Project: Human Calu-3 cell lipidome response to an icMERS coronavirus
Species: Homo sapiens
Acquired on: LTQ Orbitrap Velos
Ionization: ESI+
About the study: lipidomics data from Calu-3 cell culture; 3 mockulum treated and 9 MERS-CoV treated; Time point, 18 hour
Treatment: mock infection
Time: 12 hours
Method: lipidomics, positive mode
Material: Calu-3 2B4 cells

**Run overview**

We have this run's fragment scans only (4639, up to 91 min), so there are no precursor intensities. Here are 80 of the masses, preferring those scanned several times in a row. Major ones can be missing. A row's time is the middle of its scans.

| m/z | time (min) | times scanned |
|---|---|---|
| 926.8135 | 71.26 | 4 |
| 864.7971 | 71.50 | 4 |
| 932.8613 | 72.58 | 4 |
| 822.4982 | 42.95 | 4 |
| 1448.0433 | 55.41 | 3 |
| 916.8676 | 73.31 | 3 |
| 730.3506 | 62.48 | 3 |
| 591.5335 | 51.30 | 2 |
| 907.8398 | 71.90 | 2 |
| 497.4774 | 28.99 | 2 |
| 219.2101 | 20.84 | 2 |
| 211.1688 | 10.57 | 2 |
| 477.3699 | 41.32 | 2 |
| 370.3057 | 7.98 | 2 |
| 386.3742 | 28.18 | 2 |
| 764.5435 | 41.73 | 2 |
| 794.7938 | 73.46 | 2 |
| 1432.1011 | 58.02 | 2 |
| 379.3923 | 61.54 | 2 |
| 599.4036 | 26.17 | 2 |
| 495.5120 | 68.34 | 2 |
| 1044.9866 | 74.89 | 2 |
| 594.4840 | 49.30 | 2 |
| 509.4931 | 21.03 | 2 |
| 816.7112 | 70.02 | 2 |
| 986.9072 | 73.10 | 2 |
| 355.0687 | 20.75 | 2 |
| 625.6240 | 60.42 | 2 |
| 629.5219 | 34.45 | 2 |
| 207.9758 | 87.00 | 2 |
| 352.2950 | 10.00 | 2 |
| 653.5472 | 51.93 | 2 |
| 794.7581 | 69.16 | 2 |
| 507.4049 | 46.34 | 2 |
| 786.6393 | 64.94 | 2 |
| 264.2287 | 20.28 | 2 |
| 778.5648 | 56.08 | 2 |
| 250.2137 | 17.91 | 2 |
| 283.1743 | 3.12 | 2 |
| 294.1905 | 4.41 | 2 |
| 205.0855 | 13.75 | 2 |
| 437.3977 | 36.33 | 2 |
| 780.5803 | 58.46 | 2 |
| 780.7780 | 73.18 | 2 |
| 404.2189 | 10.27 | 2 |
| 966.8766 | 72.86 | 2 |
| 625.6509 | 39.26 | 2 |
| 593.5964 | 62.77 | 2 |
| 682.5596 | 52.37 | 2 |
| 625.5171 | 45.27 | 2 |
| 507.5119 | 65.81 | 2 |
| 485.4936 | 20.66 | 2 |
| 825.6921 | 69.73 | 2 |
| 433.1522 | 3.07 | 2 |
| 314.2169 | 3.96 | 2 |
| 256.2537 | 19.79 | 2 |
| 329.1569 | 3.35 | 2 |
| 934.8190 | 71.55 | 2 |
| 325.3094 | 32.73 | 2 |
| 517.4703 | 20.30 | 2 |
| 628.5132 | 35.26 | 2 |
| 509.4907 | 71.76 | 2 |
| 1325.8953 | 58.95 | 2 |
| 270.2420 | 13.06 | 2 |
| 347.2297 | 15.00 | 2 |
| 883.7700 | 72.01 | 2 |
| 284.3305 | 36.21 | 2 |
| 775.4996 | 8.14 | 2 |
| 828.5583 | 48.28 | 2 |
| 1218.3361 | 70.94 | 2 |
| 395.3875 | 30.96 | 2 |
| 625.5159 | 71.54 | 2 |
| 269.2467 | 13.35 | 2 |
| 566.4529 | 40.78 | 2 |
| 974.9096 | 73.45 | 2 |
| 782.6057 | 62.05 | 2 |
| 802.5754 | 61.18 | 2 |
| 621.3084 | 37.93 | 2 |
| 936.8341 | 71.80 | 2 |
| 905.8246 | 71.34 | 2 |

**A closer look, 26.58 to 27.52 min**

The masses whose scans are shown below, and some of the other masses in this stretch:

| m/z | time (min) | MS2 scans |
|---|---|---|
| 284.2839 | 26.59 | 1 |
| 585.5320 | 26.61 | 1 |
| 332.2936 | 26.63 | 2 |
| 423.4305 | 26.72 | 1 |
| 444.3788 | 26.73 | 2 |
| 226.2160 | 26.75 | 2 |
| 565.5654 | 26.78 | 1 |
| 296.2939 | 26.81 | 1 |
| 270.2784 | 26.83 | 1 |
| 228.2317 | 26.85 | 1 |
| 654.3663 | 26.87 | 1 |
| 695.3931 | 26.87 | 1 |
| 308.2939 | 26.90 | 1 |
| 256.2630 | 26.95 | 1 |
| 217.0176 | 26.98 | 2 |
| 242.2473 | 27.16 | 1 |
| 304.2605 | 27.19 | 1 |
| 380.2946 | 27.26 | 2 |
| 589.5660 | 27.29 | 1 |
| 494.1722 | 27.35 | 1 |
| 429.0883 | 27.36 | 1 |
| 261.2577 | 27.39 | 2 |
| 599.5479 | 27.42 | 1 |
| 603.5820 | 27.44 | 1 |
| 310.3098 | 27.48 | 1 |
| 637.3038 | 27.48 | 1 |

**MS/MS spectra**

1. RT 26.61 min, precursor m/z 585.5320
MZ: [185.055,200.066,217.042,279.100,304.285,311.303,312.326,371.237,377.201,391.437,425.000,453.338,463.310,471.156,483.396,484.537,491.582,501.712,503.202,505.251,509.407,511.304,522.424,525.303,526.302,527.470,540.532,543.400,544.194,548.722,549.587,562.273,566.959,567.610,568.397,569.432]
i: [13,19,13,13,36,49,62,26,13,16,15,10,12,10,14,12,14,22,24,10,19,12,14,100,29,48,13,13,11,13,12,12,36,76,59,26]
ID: Tentative composition C36H70N2NaO2+. Another ion of the same compound would help confirm this.

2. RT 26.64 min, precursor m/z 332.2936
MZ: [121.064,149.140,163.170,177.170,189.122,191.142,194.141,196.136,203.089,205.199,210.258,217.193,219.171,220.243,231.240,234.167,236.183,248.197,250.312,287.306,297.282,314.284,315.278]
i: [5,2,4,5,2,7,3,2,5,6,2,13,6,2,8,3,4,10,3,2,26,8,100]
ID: Composition C22H38NO+; not identified further. This scan alone may not settle the call. Much of the strong signal is not assigned to this ion.

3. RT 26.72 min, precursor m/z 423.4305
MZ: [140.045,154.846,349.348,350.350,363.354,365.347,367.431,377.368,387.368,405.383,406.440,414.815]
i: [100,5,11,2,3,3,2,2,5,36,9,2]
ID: Tentative composition C27H55N2O+. This scan alone may not settle the call. Much of the strong signal is not assigned to this ion.

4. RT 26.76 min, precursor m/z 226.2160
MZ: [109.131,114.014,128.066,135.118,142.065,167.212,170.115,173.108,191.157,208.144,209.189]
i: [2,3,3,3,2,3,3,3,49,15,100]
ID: Composition C14H28NO+; not identified further. This scan alone may not settle the call.

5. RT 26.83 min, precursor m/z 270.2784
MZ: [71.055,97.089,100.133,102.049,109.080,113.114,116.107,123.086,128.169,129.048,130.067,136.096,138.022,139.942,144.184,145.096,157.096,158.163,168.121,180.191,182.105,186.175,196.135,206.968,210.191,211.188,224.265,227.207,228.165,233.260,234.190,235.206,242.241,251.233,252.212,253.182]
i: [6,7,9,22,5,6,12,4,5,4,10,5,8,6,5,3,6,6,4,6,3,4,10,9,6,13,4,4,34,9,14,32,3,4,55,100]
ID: Tentative composition C17H36NO+. This scan alone may not settle the call.

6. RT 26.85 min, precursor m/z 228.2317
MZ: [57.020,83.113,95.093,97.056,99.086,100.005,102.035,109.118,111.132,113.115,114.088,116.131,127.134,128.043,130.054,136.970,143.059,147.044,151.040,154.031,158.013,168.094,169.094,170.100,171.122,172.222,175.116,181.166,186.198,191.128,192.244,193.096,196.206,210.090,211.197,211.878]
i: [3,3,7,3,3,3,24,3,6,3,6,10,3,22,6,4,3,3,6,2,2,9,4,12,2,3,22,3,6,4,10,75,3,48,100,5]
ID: Tentative composition C14H30NO+. This scan alone may not settle the call. Much of the strong signal is not assigned to this ion.

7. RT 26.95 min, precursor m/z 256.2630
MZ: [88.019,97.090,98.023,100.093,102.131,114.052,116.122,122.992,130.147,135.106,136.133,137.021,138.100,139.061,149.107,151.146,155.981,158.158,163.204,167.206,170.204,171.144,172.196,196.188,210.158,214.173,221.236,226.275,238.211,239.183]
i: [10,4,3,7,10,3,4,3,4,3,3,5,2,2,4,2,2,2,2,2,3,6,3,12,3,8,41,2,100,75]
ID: Tentative composition C16H34NO+. This scan alone may not settle the call. Much of the strong signal is not assigned to this ion.

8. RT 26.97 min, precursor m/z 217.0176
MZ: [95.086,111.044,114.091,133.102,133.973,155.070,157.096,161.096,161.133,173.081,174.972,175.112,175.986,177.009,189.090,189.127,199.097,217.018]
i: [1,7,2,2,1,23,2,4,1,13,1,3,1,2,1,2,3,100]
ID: Small ions: 111.044 C6H7O2+.

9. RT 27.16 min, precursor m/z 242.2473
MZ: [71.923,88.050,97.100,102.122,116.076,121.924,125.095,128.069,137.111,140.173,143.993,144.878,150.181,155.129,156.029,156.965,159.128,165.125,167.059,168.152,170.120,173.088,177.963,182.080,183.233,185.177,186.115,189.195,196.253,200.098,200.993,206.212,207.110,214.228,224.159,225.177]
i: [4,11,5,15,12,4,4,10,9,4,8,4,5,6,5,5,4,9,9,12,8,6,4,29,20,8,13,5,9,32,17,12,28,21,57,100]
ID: Composition C15H32NO+; not identified further. This scan alone may not settle the call. Much of the strong signal is not assigned to this ion.

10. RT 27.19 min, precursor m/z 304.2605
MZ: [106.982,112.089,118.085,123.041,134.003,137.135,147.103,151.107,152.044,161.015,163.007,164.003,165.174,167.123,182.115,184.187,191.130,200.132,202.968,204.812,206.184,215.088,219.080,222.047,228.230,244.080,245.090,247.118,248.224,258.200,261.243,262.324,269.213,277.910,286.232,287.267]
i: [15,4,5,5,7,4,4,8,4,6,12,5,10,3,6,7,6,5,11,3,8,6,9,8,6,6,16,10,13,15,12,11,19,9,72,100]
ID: Tentative composition C18H35NNaO+. Another ion of the same compound would help confirm this.

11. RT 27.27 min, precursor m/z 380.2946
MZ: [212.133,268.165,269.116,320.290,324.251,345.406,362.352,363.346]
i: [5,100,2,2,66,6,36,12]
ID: Composition C26H38NO+; not identified further. This scan alone may not settle the call. Much of the strong signal is not assigned to this ion.

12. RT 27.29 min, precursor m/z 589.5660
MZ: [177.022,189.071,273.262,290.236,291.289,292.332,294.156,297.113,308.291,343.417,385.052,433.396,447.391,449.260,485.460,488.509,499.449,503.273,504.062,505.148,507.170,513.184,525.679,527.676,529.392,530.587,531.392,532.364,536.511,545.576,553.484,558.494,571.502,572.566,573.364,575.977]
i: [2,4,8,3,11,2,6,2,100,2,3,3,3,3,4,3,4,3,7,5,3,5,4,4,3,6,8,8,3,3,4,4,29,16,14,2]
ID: Tentative composition C38H73N2O2+. Much of the strong signal is not assigned to this ion.

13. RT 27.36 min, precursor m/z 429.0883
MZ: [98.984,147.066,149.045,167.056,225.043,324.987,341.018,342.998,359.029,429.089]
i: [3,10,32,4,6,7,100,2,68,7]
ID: Likely siloxane background ion. (p = 0.95)

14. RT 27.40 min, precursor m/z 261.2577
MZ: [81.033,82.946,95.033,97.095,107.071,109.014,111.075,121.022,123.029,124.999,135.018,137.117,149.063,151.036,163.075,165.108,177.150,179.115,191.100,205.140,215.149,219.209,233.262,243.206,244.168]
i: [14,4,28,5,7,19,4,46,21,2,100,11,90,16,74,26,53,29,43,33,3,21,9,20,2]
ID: Composition C19H33+; not identified further. This scan alone may not settle the call. Much of the strong signal is not assigned to this ion.

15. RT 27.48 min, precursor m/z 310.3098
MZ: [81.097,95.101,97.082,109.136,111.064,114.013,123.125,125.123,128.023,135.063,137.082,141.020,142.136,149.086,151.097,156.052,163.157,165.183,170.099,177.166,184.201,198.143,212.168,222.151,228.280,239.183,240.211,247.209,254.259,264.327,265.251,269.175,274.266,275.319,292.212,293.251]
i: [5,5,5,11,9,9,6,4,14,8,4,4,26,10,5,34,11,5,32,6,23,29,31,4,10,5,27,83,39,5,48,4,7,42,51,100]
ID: Tentative composition C20H40NO+. Much of the strong signal is not assigned to this ion.

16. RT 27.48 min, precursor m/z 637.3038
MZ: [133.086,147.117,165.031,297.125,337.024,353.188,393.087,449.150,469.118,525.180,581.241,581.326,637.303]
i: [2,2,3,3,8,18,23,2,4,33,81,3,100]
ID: Ranked ion formulas (unconfirmed): C33H51O8P2+, score 0.21.

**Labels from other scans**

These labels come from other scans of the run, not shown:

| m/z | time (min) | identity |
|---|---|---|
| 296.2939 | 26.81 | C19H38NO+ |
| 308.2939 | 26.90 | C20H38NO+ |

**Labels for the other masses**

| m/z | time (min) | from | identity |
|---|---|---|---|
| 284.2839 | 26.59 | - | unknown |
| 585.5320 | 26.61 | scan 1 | tentatively C36H70N2NaO2+ |
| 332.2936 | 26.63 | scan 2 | probably C22H38NO+ (the spectrum may be mixed) |
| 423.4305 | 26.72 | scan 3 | tentatively C27H55N2O+ (the spectrum may be mixed) |
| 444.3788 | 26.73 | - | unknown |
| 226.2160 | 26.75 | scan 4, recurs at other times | probably C14H28NO+ (perhaps background, or a peak's tail) |
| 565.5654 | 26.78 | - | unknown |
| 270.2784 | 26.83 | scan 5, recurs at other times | tentatively C17H36NO+ (perhaps background, or a peak's tail) |
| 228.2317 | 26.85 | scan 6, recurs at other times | tentatively C14H30NO+ (the spectrum may be mixed) (perhaps background, or a peak's tail) |
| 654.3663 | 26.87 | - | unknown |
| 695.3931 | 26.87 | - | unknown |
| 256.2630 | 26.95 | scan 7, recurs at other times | tentatively C16H34NO+ (the spectrum may be mixed) (perhaps background, or a peak's tail) |
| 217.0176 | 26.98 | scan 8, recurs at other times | unknown (perhaps background, or a peak's tail) |
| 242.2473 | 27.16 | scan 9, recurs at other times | probably C15H32NO+ (the spectrum may be mixed) (perhaps background, or a peak's tail) |
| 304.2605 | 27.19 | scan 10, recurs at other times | tentatively C18H35NNaO+ (perhaps background, or a peak's tail) |
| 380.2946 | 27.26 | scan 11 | probably C26H38NO+ (the spectrum may be mixed) |
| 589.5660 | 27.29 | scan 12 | tentatively C38H73N2O2+ (the spectrum may be mixed) |
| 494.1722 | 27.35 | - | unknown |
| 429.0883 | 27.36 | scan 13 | probably a siloxane background ion |
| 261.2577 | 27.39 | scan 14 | probably C19H33+ (the spectrum may be mixed) |
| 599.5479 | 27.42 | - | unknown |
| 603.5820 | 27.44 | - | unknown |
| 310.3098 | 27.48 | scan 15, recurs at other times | tentatively C20H40NO+ (the spectrum may be mixed) (perhaps background, or a peak's tail) |
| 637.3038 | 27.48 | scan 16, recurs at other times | unknown (perhaps background, or a peak's tail) |